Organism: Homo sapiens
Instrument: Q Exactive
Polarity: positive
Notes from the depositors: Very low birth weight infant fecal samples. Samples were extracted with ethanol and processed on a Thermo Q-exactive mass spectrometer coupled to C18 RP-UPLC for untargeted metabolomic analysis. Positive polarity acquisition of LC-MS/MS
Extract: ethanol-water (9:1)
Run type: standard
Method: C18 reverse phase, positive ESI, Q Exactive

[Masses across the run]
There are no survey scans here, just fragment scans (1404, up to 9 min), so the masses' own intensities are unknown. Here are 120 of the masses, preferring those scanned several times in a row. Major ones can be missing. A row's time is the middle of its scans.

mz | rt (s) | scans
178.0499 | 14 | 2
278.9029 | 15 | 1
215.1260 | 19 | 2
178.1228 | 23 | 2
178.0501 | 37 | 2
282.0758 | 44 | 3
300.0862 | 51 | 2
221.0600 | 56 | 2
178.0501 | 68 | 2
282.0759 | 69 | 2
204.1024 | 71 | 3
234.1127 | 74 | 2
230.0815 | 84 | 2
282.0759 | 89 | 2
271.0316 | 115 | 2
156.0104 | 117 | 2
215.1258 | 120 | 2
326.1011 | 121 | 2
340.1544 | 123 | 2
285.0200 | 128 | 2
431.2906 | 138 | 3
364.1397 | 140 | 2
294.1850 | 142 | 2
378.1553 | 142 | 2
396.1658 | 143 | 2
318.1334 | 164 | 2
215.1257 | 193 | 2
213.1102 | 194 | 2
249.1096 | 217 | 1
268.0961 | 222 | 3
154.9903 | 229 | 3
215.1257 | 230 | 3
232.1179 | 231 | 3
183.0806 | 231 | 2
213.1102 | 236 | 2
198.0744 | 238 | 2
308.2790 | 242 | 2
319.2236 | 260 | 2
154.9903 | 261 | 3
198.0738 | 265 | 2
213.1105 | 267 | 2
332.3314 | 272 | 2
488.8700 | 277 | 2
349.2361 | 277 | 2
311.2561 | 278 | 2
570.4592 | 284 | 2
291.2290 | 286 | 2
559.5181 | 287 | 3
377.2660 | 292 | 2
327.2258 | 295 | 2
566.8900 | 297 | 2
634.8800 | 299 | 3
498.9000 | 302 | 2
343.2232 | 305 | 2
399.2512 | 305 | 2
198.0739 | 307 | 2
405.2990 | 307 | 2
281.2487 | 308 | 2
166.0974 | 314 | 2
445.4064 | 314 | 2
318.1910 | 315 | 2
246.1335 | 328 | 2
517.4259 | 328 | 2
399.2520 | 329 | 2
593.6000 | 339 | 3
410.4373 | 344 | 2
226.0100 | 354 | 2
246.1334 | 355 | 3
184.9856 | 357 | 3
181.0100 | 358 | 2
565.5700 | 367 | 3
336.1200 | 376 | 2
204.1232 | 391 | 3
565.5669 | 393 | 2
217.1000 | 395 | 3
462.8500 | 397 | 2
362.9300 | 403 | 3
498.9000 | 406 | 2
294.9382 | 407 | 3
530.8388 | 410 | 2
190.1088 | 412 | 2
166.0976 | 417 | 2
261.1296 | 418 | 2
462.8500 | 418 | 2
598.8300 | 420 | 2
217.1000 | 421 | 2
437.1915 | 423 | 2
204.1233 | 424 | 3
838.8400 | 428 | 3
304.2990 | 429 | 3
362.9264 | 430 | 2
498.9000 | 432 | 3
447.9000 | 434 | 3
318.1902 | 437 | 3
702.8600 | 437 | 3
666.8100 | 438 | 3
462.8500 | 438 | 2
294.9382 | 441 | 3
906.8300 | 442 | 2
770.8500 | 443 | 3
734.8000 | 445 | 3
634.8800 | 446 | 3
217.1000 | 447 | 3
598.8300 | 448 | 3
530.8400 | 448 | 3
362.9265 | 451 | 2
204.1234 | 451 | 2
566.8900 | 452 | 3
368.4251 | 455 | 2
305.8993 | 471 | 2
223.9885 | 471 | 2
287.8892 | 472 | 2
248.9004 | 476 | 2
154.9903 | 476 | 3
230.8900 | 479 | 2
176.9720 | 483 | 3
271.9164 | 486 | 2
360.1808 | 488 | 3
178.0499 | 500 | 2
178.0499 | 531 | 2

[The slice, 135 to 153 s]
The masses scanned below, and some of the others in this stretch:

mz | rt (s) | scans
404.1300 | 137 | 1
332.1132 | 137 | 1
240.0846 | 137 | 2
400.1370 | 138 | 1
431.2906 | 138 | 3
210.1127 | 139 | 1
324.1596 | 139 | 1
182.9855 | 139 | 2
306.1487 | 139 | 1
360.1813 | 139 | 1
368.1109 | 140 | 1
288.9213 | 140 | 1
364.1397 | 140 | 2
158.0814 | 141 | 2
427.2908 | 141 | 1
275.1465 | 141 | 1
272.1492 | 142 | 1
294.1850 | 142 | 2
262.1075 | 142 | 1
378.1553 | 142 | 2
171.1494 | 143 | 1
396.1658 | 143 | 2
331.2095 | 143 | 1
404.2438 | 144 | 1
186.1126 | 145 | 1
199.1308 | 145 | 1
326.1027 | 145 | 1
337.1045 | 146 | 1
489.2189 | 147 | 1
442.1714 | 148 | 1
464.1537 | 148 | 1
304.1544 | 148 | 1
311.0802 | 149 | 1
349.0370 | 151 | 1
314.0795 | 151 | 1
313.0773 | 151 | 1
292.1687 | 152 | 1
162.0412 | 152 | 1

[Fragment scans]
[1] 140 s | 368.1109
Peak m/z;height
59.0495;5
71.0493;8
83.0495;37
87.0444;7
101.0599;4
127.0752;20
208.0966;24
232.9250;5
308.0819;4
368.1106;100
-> Tentative composition C18H19NNaO6+. A better scan would help confirm this.
Peak assignments:
- 368.1106 C18H19NNaO6+ precursor
- 208.0966 C11H14NO3+
- 127.0752 C7H11O2+
- 101.0599 C5H9O2+
- 87.0444 C4H7O2+
- 83.0495 C5H7O+
- 71.0493 C4H7O+
- 59.0495 C3H7O+

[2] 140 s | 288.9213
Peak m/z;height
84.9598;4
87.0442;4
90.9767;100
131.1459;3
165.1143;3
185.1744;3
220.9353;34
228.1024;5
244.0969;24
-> Likely inorganic or metal-containing ion.

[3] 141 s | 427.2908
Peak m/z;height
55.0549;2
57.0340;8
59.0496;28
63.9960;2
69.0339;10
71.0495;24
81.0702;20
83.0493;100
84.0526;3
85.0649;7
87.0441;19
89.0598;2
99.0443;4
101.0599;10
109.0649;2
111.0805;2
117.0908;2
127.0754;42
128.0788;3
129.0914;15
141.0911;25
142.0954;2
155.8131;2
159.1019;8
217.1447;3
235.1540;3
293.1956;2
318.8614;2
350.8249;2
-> Likely formula C20H42O9 ([M+H]+, ion C20H43O9+).
Peak assignments:
- 159.1019 C8H15O3+
- 141.0911 C8H13O2+
- 129.0914 C7H13O2+
- 127.0754 C7H11O2+
- 101.0599 C5H9O2+
- 99.0443 C5H7O2+
- 87.0441 C4H7O2+
- 85.0649 C5H9O+
- 83.0493 C5H7O+
- 81.0702 C6H9+
- 71.0495 C4H7O+
- 69.0339 C4H5O+
- 59.0496 C3H7O+
- 57.0340 C3H5O+
Chance of each structure for C20H42O9 [M+H]+:
- CC(O)COCC(COCC(C)O)(COCC(C)O)COCC(C)OCC(C)O (0.44)
- CC(O)COCC(CO)(COCC(C)OCC(C)O)COCC(C)OCC(C)O (0.18)
- other (0.38)

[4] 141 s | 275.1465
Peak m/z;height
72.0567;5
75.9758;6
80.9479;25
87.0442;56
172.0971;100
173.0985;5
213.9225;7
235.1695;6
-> Tentative composition C11H24NaO6+. This ion alone may not settle the call. Much of the strong signal is not assigned to this ion.

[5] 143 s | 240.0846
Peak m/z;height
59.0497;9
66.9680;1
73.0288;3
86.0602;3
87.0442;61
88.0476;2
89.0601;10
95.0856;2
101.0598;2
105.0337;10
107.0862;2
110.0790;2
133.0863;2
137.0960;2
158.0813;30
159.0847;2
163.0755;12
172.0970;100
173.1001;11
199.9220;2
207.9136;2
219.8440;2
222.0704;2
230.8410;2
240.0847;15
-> Likely formula C9H15NO5 ([M+Na]+, ion C9H15NNaO5+). This ion alone may not settle the call.
Peak assignments:
- 240.0847 C9H15NNaO5+ precursor
- 172.0970 C8H14NO3+ (loss of CHNaO2)
- 158.0813 C7H12NO3+ (loss of C2H3NaO2)
- 105.0337 C7H5O+
- 89.0601 C4H9O2+
- 87.0442 C4H7O2+
- 59.0497 C3H7O+

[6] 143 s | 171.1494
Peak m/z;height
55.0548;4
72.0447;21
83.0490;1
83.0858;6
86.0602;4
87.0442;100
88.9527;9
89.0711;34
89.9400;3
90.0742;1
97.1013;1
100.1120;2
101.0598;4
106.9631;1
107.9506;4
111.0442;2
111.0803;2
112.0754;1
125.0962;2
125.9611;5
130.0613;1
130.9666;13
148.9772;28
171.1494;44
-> Likely formula C9H18N2O ([M+H]+, ion C9H19N2O+). Much of the strong signal is not assigned to this ion.

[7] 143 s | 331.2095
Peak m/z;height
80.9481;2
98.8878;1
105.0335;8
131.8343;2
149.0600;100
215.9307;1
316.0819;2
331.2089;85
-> Composition C15H32NaO6+; not identified further. This ion alone may not settle the call.

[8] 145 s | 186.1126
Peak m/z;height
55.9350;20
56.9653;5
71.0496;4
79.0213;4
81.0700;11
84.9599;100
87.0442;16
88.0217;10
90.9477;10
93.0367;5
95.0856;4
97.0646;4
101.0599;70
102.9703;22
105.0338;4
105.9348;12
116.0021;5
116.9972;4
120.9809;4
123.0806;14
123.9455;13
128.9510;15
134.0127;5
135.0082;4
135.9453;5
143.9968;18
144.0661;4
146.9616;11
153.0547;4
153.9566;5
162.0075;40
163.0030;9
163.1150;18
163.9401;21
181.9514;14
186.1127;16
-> Tentative composition C9H16NO3+. This spectrum alone may not be enough to confirm it. Much of the strong signal is not assigned to this ion.

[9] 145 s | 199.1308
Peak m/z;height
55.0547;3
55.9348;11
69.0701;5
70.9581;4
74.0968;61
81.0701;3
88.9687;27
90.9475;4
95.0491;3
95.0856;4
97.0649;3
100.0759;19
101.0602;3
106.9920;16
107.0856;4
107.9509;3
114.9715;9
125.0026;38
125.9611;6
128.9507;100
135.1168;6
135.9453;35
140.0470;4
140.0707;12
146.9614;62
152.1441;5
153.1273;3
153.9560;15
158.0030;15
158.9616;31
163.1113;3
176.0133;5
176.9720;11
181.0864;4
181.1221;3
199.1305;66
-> Fragments with one fitting formula: 74.0968 C4H12N+. No confident formula. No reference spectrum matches.

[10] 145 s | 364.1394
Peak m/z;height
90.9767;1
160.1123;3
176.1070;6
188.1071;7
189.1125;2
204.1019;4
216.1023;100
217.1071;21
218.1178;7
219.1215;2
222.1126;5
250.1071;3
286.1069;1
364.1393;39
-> Composition C18H22NO7+; not identified further. A better scan would help confirm this.
Peak assignments:
- 364.1393 C18H22NO7+ precursor
- 222.1126 C12H16NO3+
- 218.1178 C13H16NO2+
- 216.1023 C13H14NO2+
- 188.1071 C12H14NO+
- 176.1070 C11H14NO+

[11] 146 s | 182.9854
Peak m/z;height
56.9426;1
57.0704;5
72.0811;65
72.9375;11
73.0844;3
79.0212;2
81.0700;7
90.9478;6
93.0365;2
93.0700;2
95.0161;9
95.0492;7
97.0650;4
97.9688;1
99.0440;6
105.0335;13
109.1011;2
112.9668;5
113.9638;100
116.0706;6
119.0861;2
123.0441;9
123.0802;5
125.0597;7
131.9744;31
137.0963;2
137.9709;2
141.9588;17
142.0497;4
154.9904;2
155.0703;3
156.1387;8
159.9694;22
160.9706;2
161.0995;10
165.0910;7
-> Likely iron adduct ion: FeC5H7N2O2+.

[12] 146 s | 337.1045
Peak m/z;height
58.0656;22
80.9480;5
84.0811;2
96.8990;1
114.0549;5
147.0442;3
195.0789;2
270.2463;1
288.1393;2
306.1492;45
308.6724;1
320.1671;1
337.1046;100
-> Tentative composition C18H18NaO5+. A better scan would help confirm this.

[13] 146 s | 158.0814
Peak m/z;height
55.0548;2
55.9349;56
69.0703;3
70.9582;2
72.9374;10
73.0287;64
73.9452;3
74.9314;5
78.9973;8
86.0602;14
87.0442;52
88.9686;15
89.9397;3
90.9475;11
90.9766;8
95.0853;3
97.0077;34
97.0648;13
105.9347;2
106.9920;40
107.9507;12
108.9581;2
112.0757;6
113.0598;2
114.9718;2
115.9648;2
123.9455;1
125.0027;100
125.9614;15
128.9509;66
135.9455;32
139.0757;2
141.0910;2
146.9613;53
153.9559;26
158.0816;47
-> Tentative composition C7H12NO3+. Much of the strong signal is not assigned to this ion.

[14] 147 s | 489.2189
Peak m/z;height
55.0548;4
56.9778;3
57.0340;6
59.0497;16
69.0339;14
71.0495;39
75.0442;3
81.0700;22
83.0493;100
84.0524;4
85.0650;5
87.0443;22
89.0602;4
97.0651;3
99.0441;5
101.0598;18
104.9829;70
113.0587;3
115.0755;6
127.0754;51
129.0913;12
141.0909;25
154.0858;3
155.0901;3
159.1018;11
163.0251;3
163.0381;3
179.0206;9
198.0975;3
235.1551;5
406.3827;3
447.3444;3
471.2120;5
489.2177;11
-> Fragments with one fitting formula: 129.0913 C7H13O2+, 87.0443 C4H7O2+, 85.0650 C5H9O+, 81.0700 C6H9+, 71.0495 C4H7O+, 69.0339 C4H5O+, 59.0497 C3H7O+, 57.0340 C3H5O+. Candidate ion formulas, none certain: C20H33N4O10+ 0.31. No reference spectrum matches.

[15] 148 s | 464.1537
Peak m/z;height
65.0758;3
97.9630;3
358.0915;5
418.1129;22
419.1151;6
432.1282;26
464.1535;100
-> Precursor loses CH4O to 432.1282, C2H6O to 418.1129. Candidate ion formulas, none certain: C22H26NO10+ 0.26. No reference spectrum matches.

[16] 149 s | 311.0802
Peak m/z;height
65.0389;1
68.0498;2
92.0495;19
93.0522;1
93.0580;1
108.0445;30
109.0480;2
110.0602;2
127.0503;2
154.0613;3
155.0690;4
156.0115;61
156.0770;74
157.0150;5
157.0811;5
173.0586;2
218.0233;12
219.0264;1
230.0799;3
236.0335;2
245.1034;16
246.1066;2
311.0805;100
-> [M+H]+, C12H14N4O4S, COc1cc(NS(=O)(=O)c2ccc(N)cc2)nc(OC)n1, Sulfadimethoxine [level 2] The spectrum does not separate it from Sulfadoxine (COc1ncnc(NS(=O)(=O)c2ccc(N)cc2)c1OC).
Peak assignments:
- 311.0805 C12H15N4O4S+ precursor
- 245.1034 C12H13N4O2+ (loss of H2O2S)
- 218.0233 C6H8N3O4S+ (loss of C6H7N)
- 156.0770 C6H10N3O2+
- 156.0115 C6H6NO2S+
- 154.0613 C6H8N3O2+
- 127.0503 C5H7N2O2+
- 110.0602 C6H8NO+
- 108.0445 C6H6NO+
- 92.0495 C6H6N+
- 65.0389 C5H5+

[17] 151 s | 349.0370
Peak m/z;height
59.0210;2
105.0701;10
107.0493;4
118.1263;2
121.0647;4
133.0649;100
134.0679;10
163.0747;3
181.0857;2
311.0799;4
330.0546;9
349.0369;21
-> Appears at about the same time as scan 16, and the two masses fit one molecule, C12H14N4O4S, as [M+H]+ there and [M+K]+ here. [M+K]+ of C12H14N4O4S; best candidate, uncertain: Sulfadimethoxine, COc1cc(NS(=O)(=O)c2ccc(N)cc2)nc(OC)n1. A better scan would help confirm this.
Peak assignments:
- 349.0369 C12H14KN4O4S+ precursor
- 133.0649 C9H9O+
- 121.0647 C8H9O+
- 105.0701 C8H9+
Chance of each structure for C12H14N4O4S [M+K]+:
- Sulfadimethoxine, COc1cc(NS(=O)(=O)c2ccc(N)cc2)nc(OC)n1 (0.63)
- other (0.37)

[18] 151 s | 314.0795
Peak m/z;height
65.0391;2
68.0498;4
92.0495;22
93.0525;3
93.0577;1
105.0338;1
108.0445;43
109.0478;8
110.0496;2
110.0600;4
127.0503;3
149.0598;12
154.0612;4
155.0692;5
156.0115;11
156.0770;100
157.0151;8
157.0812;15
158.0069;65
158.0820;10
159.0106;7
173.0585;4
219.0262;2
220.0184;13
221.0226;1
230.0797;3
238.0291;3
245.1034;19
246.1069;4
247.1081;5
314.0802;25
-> Fragments with one fitting formula: 158.0820 C7H12NO3+, 92.0495 C6H6N+. Candidate ion formulas, none certain: C12H16N3O5S+ 0.14. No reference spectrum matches.

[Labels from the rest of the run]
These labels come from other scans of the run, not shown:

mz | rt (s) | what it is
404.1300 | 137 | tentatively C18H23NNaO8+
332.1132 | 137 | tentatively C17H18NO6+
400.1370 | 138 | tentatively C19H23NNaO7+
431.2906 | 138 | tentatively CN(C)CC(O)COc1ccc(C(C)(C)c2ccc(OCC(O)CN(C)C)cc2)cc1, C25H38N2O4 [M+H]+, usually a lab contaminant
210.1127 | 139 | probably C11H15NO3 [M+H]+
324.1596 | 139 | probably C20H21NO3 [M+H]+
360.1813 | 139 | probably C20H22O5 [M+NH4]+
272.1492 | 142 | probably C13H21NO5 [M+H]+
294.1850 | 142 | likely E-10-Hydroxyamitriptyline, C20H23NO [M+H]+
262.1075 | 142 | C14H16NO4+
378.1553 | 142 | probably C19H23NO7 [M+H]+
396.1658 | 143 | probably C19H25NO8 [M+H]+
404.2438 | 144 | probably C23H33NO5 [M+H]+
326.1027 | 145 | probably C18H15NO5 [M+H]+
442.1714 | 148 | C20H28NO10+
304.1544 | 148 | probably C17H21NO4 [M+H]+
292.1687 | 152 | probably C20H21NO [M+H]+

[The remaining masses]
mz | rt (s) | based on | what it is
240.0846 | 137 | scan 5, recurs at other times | probably C9H15NO5 [M+Na]+ (perhaps background, or a peak's tail)
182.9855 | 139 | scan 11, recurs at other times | probably an iron adduct ion (perhaps background, or a peak's tail)
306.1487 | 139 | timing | probably [M+H-H2O]+ of the molecule that gives 324.1596 (C20H21NO3)
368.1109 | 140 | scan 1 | tentatively C18H19NNaO6+
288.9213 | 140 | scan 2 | probably an inorganic or metal-containing ion
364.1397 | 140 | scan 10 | probably C18H22NO7+
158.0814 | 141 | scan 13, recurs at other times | tentatively C7H12NO3+ (the spectrum may be mixed) (perhaps background, or a peak's tail)
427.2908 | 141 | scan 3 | probably C20H42O9 [M+H]+
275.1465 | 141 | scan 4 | tentatively C11H24NaO6+ (the spectrum may be mixed)
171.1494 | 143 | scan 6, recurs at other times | probably C9H18N2O [M+H]+ (the spectrum may be mixed) (perhaps background, or a peak's tail)
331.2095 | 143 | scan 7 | probably C15H32NaO6+
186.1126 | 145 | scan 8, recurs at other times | tentatively C9H16NO3+ (the spectrum may be mixed) (perhaps background, or a peak's tail)
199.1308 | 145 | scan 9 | unknown
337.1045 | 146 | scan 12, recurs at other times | tentatively C18H18NaO5+ (perhaps background, or a peak's tail)
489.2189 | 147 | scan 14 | unknown
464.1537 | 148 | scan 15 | unknown
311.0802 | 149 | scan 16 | putatively Sulfadimethoxine or an isomer, C12H14N4O4S [M+H]+, often an added standard
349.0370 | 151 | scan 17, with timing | probably [M+K]+ of the molecule that gives 311.0802 (putatively Sulfadimethoxine or an isomer), often an added standard
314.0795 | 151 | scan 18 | unknown
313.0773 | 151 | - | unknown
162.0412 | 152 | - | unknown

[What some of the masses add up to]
- At 139 s, 2 masses probably come from one molecule, C20H21NO3: 324.1596 [M+H]+ and 306.1487 [M+H-H2O]+.
- At 149 s, 2 masses probably come from one molecule, putatively Sulfadimethoxine or an isomer (C12H14N4O4S), often an added standard: 311.0802 [M+H]+ and 349.0370 [M+K]+.